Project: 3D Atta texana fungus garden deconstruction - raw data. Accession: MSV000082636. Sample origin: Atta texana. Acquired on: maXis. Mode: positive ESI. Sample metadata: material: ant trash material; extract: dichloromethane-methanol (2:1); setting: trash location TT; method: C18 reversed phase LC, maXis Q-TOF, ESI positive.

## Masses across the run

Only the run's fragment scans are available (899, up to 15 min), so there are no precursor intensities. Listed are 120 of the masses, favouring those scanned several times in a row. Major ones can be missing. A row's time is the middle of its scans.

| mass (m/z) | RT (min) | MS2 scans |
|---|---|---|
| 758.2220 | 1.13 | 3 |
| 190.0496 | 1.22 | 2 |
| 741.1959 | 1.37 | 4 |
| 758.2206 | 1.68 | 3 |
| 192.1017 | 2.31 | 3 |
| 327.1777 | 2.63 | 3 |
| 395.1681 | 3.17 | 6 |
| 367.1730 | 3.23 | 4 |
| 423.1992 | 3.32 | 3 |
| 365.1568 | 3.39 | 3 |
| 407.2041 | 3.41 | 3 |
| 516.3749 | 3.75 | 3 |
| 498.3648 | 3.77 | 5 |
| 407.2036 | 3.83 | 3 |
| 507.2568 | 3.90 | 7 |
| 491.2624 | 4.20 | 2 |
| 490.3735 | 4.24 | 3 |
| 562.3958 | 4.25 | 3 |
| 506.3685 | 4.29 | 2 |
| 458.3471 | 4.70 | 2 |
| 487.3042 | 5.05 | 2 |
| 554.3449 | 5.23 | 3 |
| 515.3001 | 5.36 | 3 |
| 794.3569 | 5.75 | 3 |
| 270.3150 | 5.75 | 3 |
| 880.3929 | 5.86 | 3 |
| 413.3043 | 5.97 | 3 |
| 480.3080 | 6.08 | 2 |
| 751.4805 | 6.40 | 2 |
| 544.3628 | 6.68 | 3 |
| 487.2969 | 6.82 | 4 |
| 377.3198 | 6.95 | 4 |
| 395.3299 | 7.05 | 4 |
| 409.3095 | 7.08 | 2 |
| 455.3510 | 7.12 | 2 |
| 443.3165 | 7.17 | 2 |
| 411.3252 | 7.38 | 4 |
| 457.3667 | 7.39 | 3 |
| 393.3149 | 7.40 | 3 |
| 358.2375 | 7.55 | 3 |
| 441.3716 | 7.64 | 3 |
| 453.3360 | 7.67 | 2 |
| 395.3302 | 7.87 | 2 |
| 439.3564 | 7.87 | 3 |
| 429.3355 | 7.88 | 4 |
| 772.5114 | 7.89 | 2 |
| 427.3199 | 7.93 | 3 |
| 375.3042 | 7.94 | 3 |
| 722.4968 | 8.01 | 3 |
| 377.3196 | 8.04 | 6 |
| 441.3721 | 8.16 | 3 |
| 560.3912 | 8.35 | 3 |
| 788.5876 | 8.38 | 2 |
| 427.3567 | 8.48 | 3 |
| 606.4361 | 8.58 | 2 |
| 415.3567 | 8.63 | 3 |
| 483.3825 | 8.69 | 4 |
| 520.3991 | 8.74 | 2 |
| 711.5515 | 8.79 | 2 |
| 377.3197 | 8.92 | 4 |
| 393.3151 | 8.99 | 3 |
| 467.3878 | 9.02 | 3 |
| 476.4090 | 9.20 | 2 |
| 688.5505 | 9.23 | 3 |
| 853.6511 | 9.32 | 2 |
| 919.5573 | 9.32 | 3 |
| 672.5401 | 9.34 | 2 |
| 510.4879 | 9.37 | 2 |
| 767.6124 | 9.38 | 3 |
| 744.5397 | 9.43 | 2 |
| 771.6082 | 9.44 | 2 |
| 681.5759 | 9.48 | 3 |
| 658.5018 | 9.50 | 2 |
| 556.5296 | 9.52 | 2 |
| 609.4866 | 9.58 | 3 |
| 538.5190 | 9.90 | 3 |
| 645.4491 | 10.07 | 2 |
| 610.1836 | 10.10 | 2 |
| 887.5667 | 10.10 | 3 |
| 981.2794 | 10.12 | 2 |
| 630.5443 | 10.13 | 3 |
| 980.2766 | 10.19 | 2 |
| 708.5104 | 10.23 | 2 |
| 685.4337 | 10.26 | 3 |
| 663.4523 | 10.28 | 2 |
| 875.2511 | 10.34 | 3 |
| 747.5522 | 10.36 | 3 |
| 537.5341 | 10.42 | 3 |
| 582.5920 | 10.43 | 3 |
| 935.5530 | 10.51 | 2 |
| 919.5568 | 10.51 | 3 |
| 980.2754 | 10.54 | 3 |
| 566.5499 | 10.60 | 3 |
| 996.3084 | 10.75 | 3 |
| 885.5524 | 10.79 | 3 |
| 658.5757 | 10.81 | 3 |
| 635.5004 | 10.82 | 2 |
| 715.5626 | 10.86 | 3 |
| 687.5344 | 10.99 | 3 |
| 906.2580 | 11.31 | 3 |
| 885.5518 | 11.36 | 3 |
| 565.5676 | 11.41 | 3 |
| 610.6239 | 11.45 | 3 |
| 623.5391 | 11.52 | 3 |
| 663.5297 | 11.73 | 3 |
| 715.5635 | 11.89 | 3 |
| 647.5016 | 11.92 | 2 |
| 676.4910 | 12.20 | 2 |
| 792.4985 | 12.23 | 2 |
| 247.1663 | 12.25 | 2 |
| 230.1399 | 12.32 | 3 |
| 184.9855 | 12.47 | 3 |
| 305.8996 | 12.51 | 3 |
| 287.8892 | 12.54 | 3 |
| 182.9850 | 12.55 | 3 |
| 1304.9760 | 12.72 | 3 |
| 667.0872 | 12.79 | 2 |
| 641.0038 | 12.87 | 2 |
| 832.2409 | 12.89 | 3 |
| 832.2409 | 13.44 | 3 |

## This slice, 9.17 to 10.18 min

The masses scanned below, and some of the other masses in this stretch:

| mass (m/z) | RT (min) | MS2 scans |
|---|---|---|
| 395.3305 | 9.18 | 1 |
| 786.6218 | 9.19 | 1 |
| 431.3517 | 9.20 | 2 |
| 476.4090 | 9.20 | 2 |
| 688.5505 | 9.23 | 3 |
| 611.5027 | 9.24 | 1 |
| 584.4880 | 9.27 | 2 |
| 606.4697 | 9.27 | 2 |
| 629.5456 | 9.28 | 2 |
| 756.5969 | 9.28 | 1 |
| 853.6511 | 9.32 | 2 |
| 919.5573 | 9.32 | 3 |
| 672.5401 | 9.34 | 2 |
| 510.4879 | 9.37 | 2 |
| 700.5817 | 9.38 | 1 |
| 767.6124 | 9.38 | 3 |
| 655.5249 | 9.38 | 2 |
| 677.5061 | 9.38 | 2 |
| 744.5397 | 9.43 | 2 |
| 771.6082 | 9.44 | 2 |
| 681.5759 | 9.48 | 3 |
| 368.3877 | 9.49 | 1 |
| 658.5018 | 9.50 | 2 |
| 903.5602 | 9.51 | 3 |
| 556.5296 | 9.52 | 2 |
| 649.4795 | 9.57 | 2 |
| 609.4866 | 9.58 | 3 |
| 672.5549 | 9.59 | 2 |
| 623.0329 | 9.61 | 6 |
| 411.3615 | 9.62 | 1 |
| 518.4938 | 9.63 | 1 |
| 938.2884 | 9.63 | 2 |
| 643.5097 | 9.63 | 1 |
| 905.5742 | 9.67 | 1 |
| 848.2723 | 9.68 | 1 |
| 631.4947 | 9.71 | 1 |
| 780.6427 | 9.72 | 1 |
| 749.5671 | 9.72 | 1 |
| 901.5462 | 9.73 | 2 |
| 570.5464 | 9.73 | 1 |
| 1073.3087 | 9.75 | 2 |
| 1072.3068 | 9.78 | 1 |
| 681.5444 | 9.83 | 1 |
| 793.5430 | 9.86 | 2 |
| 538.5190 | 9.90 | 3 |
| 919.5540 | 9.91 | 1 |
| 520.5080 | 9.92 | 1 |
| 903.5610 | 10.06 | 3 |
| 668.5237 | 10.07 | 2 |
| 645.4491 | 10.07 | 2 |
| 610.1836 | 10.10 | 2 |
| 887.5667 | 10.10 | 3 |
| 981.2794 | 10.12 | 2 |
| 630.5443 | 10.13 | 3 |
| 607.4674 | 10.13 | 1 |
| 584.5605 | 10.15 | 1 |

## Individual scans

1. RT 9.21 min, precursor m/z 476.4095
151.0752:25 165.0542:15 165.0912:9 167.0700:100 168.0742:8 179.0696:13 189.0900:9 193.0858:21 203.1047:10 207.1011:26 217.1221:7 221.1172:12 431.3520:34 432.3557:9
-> Neutral losses: C2H7N to 431.3520. Ion formula probably C30H54NO3+. This scan alone may not settle the call.

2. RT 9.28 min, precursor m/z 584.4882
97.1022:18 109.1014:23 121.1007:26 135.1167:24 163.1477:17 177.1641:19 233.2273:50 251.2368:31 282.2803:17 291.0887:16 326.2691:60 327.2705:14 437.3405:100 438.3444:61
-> Likely formula C34H65NO6 ([M+H]+, ion C34H66NO6+). Likely class: Carboxylic acids and derivatives.
Chance of each structure for C34H65NO6 [M+H]+: CC(C)CCCCCCCCCCCC(CC(=O)NCC(=O)O)OC(=O)CC(O)CCCCCCCCCC(C)C (in silico) 0.16 | none of these 0.84

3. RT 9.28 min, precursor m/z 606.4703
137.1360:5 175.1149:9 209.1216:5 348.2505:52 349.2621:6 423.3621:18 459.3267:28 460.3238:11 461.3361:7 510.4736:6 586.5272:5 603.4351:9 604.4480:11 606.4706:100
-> Appears at about the same time as scan 2, and the two masses fit one molecule, C34H65NO6, as [M+H]+ there and [M+Na]+ here. That would make the ion C34H65NNaO6+.

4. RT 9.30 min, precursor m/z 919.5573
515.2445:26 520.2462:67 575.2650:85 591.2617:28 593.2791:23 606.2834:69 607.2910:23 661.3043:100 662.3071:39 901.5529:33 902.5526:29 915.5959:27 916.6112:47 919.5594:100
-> Ion formula probably C55H75N4O8+.

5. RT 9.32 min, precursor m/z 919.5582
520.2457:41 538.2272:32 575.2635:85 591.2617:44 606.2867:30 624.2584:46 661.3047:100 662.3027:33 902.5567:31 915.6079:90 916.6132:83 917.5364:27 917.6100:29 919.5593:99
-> Likely formula C55H74N4O8 ([M+H]+, ion C55H75N4O8+). This scan alone may not settle the call.

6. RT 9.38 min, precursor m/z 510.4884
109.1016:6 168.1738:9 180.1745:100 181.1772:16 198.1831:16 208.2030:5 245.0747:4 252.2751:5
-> Low-mass fragments fit 168.1738 C11H22N+, 109.1016 C8H13+. Tentative formulas, best first: C32H64NO3+ 0.68. If right, neutral C32H63NO3, [M+H]+. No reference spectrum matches.

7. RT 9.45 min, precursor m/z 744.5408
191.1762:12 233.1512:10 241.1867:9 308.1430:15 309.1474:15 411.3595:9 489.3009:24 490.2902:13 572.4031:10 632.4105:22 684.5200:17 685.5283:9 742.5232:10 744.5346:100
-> Neutral losses: C2H4O2 to 684.5200. No formula scored well. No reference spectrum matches.

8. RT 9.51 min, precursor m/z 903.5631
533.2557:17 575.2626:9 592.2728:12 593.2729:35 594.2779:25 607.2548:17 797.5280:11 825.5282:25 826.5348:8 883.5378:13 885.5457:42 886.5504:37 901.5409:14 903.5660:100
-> Ion formula probably C55H75N4O7+. Likely class: Tetrapyrroles and derivatives. This scan alone may not settle the call.

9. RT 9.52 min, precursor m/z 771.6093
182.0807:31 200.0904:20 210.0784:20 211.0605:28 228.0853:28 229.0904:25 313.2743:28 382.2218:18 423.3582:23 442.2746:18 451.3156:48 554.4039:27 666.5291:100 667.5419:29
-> No formula scored well. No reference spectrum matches.

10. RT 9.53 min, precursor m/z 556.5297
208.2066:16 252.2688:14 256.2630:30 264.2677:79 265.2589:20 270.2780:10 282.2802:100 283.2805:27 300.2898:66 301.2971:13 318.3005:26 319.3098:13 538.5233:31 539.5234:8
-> Probably Cer 34:0;O3, C34H69NO4, as [M+H]+.

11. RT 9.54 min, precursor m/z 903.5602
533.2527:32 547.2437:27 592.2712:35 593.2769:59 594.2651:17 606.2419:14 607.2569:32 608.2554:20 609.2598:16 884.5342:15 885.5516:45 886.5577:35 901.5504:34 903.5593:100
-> Neutral losses: H2O to 885.5516. Assigned ions: 885.5516 C55H73N4O6+, 609.2598 C36H37N2O7+, 607.2569 C35H35N4O6+, 593.2769 C35H37N4O5+, 592.2712 C37H38NO6+, 547.2437 C31H35N2O7+. Likely formula C55H74N4O7 ([M+H]+, ion C55H75N4O7+). Likely class: Tetrapyrroles and derivatives.

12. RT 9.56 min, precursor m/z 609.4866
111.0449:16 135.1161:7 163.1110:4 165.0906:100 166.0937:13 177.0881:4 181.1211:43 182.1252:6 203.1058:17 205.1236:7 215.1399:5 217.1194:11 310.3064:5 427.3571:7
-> Ion formula probably C40H65O4+. This scan alone may not settle the call.

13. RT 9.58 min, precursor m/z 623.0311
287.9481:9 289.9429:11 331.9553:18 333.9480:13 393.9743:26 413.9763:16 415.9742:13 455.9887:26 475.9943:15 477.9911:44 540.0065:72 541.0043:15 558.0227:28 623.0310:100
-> No formula scored well. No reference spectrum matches.

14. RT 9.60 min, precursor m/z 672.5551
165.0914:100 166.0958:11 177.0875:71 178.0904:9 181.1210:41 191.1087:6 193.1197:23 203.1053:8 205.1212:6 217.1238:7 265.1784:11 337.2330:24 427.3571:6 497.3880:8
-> Ion formula probably C42H74NO5+. This scan alone may not settle the call.

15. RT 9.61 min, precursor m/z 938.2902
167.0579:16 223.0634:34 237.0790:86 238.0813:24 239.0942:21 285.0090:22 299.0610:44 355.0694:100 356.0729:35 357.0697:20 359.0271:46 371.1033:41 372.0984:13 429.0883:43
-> Likely siloxane background ion.

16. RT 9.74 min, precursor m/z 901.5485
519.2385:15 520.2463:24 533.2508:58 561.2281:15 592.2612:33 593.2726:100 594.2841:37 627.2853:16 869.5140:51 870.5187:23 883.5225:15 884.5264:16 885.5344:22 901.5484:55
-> Ion formula probably C55H73N4O7+. This scan alone may not settle the call.

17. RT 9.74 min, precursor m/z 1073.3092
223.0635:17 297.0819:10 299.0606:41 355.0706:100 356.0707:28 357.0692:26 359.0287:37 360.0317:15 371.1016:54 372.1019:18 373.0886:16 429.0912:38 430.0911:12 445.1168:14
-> Likely siloxane background ion.

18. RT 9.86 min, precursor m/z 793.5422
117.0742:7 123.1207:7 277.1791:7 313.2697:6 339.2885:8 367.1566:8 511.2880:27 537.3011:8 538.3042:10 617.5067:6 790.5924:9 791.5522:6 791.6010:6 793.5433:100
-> Assigned ions: 537.3011 C27H46NaO9+, 367.1566 C13H28NaO10+. Ion formula probably C43H78NaO11+.

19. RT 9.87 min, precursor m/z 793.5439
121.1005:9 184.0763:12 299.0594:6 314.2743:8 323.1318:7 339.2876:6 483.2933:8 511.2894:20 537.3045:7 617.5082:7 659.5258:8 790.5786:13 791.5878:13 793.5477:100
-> Low-mass fragments fit 121.1005 C9H13+. No formula scored well. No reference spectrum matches.

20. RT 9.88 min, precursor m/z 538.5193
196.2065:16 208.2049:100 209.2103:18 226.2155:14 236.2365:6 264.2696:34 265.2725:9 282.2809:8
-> Fragments: 264.2696 C18H34N+, 208.2049 C14H26N+. Lipid: Cer 34:1;O2 (C34H67NO3, [M+H]+).

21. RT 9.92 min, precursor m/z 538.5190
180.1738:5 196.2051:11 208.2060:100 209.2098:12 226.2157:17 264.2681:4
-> Tentatively the lipid Cer 34:1;O2 (C34H67NO3, [M+H]+).

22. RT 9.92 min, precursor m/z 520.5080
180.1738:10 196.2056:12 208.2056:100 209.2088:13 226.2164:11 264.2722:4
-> Comes out with scan 20, and together they fit one molecule, C34H67NO3, as [M+H]+ there and [M+H-H2O]+ here. Tentatively the lipid Cer 34:1;O2 (C34H67NO3, [M+H-H2O]+). Another ion of the same compound would help confirm this.

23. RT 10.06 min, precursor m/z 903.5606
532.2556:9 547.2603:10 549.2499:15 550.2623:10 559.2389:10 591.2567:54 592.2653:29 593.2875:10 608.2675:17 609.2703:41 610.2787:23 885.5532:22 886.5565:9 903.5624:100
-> Neutral losses: H2O to 885.5532. Ion formula probably C55H75N4O7+. Likely class: Tetrapyrroles and derivatives.

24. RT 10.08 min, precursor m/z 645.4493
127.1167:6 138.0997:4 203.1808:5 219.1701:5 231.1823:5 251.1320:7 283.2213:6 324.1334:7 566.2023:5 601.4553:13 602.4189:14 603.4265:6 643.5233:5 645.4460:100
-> Ion formula probably C40H62NaO5+. Another ion of the same compound would help confirm this.

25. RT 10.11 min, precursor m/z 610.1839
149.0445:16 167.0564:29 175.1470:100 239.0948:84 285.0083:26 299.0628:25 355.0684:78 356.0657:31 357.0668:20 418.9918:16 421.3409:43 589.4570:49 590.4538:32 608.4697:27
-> Likely siloxane background ion. This scan alone may not settle the call.

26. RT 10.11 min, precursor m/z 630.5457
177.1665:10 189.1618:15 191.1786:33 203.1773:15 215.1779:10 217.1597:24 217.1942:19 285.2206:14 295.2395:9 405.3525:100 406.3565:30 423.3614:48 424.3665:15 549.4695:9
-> Ion formula probably C40H72NO4+. This scan alone may not settle the call. Much of the strong signal is not assigned to this ion.

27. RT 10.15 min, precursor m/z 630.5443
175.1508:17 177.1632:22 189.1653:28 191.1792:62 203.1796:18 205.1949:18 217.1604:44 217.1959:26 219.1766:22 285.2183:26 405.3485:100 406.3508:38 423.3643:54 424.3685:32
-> Assigned product ions: 217.1959 C16H25+, 191.1792 C14H23+, 177.1632 C13H21+. Likely formula C40H68O4 ([M+NH4]+, ion C40H72NO4+). Much of the strong signal is not assigned to this ion.

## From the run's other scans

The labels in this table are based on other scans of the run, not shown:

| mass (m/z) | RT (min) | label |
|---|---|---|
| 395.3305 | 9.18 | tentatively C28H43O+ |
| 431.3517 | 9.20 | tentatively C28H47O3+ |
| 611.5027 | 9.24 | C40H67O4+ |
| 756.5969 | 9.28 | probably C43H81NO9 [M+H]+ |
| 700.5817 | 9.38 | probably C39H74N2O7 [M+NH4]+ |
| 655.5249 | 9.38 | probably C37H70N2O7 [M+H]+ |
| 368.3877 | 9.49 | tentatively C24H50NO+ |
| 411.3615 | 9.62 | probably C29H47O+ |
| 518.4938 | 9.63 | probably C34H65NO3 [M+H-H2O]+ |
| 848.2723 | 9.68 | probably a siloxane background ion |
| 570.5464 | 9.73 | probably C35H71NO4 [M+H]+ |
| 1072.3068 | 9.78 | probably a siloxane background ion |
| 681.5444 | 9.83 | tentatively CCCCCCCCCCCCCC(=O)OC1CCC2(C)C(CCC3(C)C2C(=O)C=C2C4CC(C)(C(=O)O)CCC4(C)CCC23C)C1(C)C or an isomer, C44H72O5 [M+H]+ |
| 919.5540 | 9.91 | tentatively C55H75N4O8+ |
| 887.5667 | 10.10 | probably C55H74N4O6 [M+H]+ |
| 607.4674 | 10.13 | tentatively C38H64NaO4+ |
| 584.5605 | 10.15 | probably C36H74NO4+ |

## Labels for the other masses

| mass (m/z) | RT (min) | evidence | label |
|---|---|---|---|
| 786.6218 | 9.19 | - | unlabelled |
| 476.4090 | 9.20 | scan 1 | tentatively C30H54NO3+ |
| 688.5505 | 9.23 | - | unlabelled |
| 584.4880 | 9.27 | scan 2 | probably C34H65NO6 [M+H]+ |
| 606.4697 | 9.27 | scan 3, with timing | probably [M+Na]+ of the molecule that gives 584.4880 (C34H65NO6) |
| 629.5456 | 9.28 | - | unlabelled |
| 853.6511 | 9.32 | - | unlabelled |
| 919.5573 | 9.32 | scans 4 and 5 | probably C55H74N4O8 [M+H]+ |
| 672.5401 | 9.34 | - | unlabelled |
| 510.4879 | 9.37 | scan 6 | unlabelled |
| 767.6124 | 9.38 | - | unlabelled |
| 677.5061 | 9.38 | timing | probably [M+Na]+ of the molecule that gives 655.5249 (C37H70N2O7) |
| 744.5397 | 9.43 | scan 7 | unlabelled |
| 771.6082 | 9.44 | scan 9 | unlabelled |
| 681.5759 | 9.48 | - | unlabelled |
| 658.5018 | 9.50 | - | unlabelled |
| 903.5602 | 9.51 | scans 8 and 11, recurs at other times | probably C55H74N4O7 [M+H]+ (perhaps background, or a peak's tail) |
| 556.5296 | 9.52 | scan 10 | likely Cer 34:0;O3, C34H69NO4 [M+H]+ |
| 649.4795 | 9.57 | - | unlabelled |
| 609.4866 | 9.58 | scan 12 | tentatively C40H65O4+ |
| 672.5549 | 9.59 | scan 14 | tentatively C42H74NO5+ |
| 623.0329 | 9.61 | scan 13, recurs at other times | unlabelled (perhaps background, or a peak's tail) |
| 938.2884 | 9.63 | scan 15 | probably a siloxane background ion |
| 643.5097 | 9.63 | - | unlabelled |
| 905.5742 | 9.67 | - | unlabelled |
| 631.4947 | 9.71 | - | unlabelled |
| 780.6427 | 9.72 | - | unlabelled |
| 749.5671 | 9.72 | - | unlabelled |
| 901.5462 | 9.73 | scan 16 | tentatively C55H73N4O7+ |
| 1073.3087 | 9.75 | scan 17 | probably a siloxane background ion |
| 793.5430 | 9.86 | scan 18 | tentatively C43H78NaO11+ |
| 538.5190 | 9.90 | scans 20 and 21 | Cer 34:1;O2, C34H67NO3 [M+H]+ |
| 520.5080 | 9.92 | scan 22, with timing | probably [M+H-H2O]+ of the molecule that gives 538.5190 (Cer 34:1;O2) |
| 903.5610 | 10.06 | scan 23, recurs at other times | tentatively C55H75N4O7+ (perhaps background, or a peak's tail) |
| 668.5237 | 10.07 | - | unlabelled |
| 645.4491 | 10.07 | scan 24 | tentatively C40H62NaO5+ |
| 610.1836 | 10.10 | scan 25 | probably a siloxane background ion |
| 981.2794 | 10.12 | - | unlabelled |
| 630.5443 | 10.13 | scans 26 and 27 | probably C40H68O4 [M+NH4]+ (the spectrum may be mixed) |

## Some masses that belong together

- At 9.27 min, 2 masses probably come from one molecule, C34H65NO6: 584.4880 [M+H]+ and 606.4697 [M+Na]+.
- At 9.38 min, 2 masses probably come from one molecule, C37H70N2O7: 655.5249 [M+H]+ and 677.5061 [M+Na]+.
- At 9.90 min, 2 masses probably come from one molecule, Cer 34:1;O2 (C34H67NO3): 538.5190 [M+H]+ and 520.5080 [M+H-H2O]+.